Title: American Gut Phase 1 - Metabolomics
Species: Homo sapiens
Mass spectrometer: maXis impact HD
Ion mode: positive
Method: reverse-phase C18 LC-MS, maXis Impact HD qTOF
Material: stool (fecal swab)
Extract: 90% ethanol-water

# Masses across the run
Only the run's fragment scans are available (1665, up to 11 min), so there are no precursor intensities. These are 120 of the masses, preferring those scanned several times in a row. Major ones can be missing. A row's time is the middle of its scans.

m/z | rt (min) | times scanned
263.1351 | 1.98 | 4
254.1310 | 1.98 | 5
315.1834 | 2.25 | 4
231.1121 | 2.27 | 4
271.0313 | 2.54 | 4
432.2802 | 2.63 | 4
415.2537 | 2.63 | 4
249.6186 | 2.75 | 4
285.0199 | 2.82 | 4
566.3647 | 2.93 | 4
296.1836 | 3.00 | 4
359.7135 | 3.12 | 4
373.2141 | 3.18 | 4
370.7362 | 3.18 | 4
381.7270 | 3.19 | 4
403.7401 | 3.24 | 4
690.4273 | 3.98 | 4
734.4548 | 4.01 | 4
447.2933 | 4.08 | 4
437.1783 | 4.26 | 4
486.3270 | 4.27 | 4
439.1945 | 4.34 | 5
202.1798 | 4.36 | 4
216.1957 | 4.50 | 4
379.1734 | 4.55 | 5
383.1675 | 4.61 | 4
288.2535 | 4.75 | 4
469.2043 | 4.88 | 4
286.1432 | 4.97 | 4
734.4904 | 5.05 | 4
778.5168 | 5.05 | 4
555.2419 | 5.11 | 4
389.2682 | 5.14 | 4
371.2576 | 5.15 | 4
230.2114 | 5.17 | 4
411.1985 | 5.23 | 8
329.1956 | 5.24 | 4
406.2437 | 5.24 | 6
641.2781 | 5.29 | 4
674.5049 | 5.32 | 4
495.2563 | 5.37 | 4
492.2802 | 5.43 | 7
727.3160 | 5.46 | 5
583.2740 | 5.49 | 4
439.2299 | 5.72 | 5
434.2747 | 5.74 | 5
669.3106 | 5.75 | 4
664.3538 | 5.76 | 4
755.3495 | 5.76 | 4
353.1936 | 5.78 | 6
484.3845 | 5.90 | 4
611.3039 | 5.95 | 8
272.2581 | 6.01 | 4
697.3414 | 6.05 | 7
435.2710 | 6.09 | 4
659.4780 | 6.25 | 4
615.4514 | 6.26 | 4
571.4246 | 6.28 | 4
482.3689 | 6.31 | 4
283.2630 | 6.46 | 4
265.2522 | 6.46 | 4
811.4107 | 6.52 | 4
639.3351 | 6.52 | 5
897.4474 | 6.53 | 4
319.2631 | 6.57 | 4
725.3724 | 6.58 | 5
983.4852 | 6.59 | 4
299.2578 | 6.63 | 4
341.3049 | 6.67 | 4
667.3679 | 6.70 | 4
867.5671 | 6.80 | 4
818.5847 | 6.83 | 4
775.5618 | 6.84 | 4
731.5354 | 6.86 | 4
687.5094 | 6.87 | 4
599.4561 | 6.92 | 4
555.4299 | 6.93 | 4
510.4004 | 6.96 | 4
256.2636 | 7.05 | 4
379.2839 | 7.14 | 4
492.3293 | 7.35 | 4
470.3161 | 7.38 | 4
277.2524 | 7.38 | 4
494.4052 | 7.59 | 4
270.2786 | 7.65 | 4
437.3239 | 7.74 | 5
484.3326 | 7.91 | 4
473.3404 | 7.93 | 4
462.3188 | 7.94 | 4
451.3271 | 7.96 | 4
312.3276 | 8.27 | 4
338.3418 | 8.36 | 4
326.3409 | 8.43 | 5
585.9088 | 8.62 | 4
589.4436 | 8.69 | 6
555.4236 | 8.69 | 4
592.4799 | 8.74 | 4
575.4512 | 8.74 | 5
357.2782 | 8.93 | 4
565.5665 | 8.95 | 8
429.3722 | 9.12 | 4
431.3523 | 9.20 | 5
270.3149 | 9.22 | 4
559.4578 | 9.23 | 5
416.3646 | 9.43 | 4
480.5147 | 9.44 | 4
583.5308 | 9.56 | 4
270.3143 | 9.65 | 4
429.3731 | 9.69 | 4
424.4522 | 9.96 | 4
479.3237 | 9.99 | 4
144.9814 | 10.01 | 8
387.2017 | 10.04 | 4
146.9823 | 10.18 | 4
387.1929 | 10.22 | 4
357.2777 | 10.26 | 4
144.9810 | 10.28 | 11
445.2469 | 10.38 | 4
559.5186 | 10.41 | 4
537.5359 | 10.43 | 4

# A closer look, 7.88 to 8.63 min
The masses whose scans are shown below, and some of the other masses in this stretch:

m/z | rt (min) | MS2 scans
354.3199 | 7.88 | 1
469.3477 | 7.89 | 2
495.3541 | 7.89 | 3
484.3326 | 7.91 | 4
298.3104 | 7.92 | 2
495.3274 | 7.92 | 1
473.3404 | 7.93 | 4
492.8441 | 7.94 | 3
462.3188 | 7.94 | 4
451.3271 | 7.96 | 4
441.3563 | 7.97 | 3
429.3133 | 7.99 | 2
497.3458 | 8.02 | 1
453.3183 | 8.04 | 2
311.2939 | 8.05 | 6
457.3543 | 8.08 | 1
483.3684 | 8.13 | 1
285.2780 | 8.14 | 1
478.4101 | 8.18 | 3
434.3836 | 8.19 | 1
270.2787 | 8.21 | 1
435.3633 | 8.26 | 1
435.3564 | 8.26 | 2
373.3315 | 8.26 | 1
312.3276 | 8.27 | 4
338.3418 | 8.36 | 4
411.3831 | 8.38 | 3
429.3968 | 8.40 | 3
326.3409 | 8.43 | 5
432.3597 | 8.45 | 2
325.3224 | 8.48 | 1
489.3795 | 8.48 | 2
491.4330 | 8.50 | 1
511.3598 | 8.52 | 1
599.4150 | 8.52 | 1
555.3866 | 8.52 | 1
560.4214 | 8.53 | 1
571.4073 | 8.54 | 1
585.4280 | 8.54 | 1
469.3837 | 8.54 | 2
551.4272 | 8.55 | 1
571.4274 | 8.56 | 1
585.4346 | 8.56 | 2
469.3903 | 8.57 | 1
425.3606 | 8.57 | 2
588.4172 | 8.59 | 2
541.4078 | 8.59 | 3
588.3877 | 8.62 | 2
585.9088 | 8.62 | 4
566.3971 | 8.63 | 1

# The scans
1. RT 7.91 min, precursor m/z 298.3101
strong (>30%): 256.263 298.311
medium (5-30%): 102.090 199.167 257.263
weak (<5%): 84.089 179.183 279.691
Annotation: C19H40NO+; most likely C19H39NO as [M+H]+. No structure assigned. Estimated probability 0.91. Class: Fatty Acyls. This scan alone may not settle the call.
Peak assignments: 256.263 C16H34NO+ (C3H6 lost); 298.311 precursor
Chance of each structure for C19H39NO [M+H]+: Hexadecanoic acid propylamide, CCCCCCCCCCCCCCCC(=O)NCCC 0.20; N,N-dimethylheptadecanamide, CCCCCCCCCCCCCCCCC(=O)N(C)C 0.10; other 0.70

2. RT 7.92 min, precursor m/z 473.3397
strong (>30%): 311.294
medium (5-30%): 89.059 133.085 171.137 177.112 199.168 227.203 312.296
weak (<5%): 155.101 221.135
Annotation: [M+Na]+ of C31H46O2; a weak lead is Phylloquinone, CC(=CCC1=C(C)C(=O)c2ccccc2C1=O)CCCC(C)CCCC(C)CCCC(C)C or something close to it. This scan alone may not settle the call. Estimated probability 0.54.
Peak assignments: 171.137 C10H19O2+; 199.168 C12H23O2+; 311.294 C20H39O2+

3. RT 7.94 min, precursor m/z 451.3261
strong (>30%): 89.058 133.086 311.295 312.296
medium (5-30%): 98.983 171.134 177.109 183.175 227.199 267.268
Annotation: Small ions: 133.086 C6H13O3+. No confident formula. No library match.

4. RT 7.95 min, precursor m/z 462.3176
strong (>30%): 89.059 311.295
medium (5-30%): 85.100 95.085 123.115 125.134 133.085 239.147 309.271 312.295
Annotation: Small ions: 95.085 C7H11+, 89.059 C4H9O2+, 85.100 C6H13+. Ranked ion formulas (unconfirmed): C22H44N3O7+, score 0.12. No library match.

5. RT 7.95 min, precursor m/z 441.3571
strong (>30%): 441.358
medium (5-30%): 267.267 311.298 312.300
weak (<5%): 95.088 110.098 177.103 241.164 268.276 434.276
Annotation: Best ion formula, uncertain: C26H49O5+. This scan alone may not settle the call.

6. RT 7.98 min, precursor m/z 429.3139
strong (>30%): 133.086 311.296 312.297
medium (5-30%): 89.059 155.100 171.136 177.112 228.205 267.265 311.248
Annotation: Best ion formula, uncertain: C26H41N2O3+. This scan alone may not settle the call.

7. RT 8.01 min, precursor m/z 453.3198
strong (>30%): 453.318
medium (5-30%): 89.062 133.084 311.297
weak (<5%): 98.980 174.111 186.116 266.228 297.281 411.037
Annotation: Best ion formula, uncertain: C26H45O6+. This scan alone may not settle the call.

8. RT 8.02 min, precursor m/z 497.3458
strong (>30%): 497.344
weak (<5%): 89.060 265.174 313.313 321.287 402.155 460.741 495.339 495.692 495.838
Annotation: Best ion formula, uncertain: C28H49O7+. This scan alone may not settle the call.

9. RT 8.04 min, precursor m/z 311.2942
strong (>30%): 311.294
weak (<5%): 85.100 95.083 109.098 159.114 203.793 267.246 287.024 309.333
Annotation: C20H39O2+; most likely C20H38O2 as [M+H]+. No structure assigned.

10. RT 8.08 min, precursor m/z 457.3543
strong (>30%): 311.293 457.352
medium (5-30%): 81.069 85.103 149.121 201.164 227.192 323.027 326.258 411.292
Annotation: Best ion formula, uncertain: C26H49O6+. This scan alone may not settle the call. Estimated probability 0.85.
Peak assignments: 81.069 C6H9+; 201.164 C15H21+; 311.293 C20H39O2+; 457.352 precursor

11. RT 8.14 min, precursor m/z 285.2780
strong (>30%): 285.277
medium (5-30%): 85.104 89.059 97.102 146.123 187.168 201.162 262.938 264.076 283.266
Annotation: Ion formula C18H37O2+; adduct and structure open. This scan alone may not settle the call.

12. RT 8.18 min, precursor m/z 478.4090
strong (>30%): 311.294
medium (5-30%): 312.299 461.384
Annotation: Ion formula C26H56NO6+; adduct and structure open. Some main peaks are unassigned, so the spectrum may be mixed.

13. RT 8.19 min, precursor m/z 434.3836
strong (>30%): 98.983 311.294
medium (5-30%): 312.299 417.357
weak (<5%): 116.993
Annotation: Ion formula C24H52NO5+; adduct and structure open. Some main peaks are unassigned, so the spectrum may be mixed.

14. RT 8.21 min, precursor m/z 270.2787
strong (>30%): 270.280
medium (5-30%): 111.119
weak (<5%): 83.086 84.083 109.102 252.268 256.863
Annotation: Best ion formula, uncertain: C17H36NO+.

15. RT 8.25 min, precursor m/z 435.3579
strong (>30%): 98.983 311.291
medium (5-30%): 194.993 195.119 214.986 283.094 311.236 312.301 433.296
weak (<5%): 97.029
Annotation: Tentatively Tris(2-ethylhexyl)phosphate, CCCCC(CC)COP(=O)(OCC(CC)CCCC)OCC(CC)CCCC (C24H51O4P, [M+H]+). Estimated probability 0.53. Class: Organic phosphoric acids and derivatives. This scan alone may not settle the call.
Peak assignments: 98.983 H4O4P+; 311.236 C15H36O4P+
Chance of each structure for C24H51O4P [M+H]+: Tris(2-ethylhexyl)phosphate, CCCCC(CC)COP(=O)(OCC(CC)CCCC)OCC(CC)CCCC 0.53; trioctyl phosphate, CCCCCCCCOP(=O)(OCCCCCCCC)OCCCCCCCC 0.06; other 0.41

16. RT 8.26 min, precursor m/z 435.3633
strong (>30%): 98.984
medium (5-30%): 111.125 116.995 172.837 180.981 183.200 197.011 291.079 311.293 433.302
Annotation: Best ion formula, uncertain: C24H52O4P+. Estimated probability 0.61.
Peak assignments: 98.984 H4O4P+
Chance of each structure for C24H51O4P [M+H]+: didodecyl hydrogen phosphate, CCCCCCCCCCCCOP(=O)(O)OCCCCCCCCCCCC 0.49; other 0.51

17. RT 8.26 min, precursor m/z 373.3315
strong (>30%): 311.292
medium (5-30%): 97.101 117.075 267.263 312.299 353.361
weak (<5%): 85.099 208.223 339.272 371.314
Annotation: C22H45O4+; most likely C22H44O4 as [M+H]+. No structure assigned. This scan alone may not settle the call. Estimated probability 0.86.
Peak assignments: 97.101 C7H13+; 311.292 C20H39O2+ (C2H6O2 lost)
Chance of each structure for C22H44O4 [M+H]+: 2-(2-hydroxyethoxy)ethyl octadecanoate, CCCCCCCCCCCCCCCCCC(=O)OCCOCCO 0.34; 2-(2-hydroxyethoxy)ethyl 16-methylheptadecanoate, CC(C)CCCCCCCCCCCCCCC(=O)OCCOCCO 0.07; 2-(2-hydroxyethoxy)ethyl 2-octyldecanoate, CCCCCCCCC(CCCCCCCC)C(=O)OCCOCCO 0.03; other 0.56

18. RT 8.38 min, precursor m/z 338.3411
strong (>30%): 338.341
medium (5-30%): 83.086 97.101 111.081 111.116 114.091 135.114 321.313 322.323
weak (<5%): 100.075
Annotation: A weak lead: FA 22:1 amide, C22H43NO, [M+H]+. Estimated probability 0.52.
Peak assignments: 97.101 C7H13+; 100.075 C5H10NO+; 111.081 C7H11O+; 111.116 C8H15+; 114.091 C6H12NO+; 321.313 C22H41O+ (NH3 lost); 338.341 precursor

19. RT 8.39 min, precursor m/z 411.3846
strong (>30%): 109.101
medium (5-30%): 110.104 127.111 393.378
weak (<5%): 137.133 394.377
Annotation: Ion formula C26H51O3+; adduct and structure open. This scan alone may not settle the call. Estimated probability 0.93.
Peak assignments: 109.101 C8H13+; 127.111 C8H15O+; 137.133 C10H17+
Chance of each structure for C26H50O3 [M+H]+: 4-(oxolan-2-yl)butan-2-yl octadecanoate, CCCCCCCCCCCCCCCCCC(=O)OC(C)CCC1CCCO1 0.15; 6-(oxiran-2-yl)hexyl octadecanoate, CCCCCCCCCCCCCCCCCC(=O)OCCCCCCC1CO1 0.06; octyl (Z,12R)-12-hydroxyoctadec-9-enoate, CCCCCCCCOC(=O)CCCCCCCC=CCC(O)CCCCCC 0.03; other 0.76

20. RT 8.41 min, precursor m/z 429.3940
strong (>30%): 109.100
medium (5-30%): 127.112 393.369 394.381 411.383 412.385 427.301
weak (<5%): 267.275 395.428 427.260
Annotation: Ion formula C26H53O4+; adduct and structure open. This scan alone may not settle the call. Estimated probability 0.91.
Peak assignments: 109.100 C8H13+; 127.112 C8H15O+; 411.383 C26H51O3+ (H2O lost)

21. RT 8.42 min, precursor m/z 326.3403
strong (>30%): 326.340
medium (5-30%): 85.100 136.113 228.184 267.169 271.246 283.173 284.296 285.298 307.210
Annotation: Ion formula C21H44NO+; adduct and structure open. This scan alone may not settle the call.

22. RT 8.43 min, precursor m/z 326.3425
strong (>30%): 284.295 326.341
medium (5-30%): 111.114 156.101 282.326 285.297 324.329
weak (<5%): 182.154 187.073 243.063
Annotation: Ion formula C21H44NO+; adduct and structure open. This scan alone may not settle the call.

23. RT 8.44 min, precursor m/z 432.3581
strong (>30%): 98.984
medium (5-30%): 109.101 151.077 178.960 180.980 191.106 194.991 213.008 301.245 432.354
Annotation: Small ions: 109.101 C8H13+. No confident formula. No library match.

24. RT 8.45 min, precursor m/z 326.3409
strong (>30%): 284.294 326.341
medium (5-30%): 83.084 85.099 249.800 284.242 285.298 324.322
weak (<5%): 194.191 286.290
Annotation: C21H44NO+; most likely C21H43NO as [M+H]+. No structure assigned. This scan alone may not settle the call. Estimated probability 0.71.
Peak assignments: 284.294 C18H38NO+ (C3H6 lost); 326.341 precursor
Chance of each structure for C21H43NO [M+H]+: N-propyloctadecanamide, CCCCCCCCCCCCCCCCCC(=O)NCCC 0.11; other 0.89

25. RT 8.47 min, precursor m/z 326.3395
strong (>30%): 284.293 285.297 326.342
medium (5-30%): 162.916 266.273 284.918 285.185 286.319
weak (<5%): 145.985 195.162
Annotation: C21H44NO+; most likely C21H43NO as [M+H]+. No structure assigned. This scan alone may not settle the call. Estimated probability 0.83.
Peak assignments: 284.293 C18H38NO+ (C3H6 lost); 326.342 precursor
Chance of each structure for C21H43NO [M+H]+: N-propan-2-yloctadecanamide, CCCCCCCCCCCCCCCCCC(=O)NC(C)C 0.10; other 0.90

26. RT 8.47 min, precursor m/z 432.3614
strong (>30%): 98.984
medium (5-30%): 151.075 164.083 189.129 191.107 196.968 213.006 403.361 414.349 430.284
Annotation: Precursor loses H2O to 414.349. No confident formula. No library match.

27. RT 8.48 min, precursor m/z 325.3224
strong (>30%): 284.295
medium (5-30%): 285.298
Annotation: Best ion formula, uncertain: C20H41N2O+. This scan alone may not settle the call. Estimated probability 0.84.
Peak assignments: 284.295 C18H38NO+ (C2H3N lost)

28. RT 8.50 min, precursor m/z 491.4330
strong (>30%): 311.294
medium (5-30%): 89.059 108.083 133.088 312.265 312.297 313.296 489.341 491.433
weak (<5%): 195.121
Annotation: Best ion formula, uncertain: C28H59O6+. This scan alone may not settle the call. Some main peaks are unassigned, so the spectrum may be mixed.

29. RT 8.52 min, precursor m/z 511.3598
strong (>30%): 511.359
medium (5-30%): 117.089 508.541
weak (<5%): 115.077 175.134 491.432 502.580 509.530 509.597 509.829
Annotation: Best ion formula, uncertain: C27H52NaO7+. Another ion of the same compound would help confirm this.

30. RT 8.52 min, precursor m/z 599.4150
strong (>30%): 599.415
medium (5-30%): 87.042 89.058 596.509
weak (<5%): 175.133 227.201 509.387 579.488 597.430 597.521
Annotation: Best ion formula, uncertain: C33H59O9+. This scan alone may not settle the call.

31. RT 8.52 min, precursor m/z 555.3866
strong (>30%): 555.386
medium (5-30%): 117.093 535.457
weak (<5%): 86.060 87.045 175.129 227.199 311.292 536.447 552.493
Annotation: Small ions: 86.060 C4H8NO+. No confident formula. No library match.

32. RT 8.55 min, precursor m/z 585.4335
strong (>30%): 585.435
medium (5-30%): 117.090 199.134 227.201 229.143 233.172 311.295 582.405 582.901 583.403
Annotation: Best ion formula, uncertain: C31H62NaO8+. This scan alone may not settle the call.

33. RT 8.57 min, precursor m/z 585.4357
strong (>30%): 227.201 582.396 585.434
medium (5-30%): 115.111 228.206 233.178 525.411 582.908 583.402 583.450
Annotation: Best ion formula, uncertain: C31H62NaO8+. This scan alone may not settle the call.

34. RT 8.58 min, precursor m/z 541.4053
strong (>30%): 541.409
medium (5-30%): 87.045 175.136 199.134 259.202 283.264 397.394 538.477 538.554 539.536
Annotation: Small ions: 87.045 C4H7O2+. No confident formula. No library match.

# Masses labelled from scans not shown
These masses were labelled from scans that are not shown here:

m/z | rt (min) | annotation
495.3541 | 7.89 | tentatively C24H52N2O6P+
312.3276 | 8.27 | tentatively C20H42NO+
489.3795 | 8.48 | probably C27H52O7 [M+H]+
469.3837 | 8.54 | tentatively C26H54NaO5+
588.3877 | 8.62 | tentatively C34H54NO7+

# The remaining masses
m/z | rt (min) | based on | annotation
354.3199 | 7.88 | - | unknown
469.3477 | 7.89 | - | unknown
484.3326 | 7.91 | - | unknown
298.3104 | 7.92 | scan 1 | probably C19H39NO [M+H]+
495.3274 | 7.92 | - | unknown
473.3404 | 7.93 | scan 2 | tentatively Phylloquinone or an isomer, C31H46O2 [M+Na]+
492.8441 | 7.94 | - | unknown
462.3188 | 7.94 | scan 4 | unknown
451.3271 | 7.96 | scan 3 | unknown
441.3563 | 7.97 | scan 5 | tentatively C26H49O5+
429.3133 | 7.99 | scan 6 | tentatively C26H41N2O3+
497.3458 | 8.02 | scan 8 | tentatively C28H49O7+
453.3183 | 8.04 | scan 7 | tentatively C26H45O6+
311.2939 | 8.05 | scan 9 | probably C20H38O2 [M+H]+
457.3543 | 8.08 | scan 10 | tentatively C26H49O6+
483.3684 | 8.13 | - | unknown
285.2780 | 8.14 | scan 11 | probably C18H37O2+
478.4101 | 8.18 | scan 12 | probably C26H56NO6+ (the spectrum may be mixed)
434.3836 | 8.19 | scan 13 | probably C24H52NO5+ (the spectrum may be mixed)
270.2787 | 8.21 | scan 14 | tentatively C17H36NO+
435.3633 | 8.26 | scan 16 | tentatively C24H52O4P+
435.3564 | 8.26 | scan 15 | tentatively Tris(2-ethylhexyl)phosphate, C24H51O4P [M+H]+, usually a lab contaminant
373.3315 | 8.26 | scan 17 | probably C22H44O4 [M+H]+
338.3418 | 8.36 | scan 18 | tentatively FA 22:1 amide, C22H43NO [M+H]+, usually a lab contaminant
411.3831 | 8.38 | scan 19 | probably C26H51O3+
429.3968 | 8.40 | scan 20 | probably C26H53O4+
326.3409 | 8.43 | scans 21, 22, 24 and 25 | probably C21H43NO [M+H]+
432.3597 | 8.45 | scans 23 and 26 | unknown
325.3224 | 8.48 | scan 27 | tentatively C20H41N2O+
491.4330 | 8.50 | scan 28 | tentatively C28H59O6+ (the spectrum may be mixed)
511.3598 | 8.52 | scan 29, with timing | probably [M+Na]+ of the molecule that gives 489.3795 (C27H52O7)
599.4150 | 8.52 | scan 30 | tentatively C33H59O9+
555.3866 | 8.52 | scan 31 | unknown
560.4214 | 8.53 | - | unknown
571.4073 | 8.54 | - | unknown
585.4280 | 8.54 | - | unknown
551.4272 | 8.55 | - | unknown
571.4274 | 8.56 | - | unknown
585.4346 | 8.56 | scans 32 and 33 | tentatively C31H62NaO8+
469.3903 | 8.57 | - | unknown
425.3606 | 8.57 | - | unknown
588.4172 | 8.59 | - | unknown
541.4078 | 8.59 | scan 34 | unknown
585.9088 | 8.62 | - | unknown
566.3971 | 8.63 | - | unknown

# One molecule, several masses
- At 8.48 min, 2 masses probably come from one molecule, C27H52O7: 489.3795 [M+H]+ and 511.3598 [M+Na]+.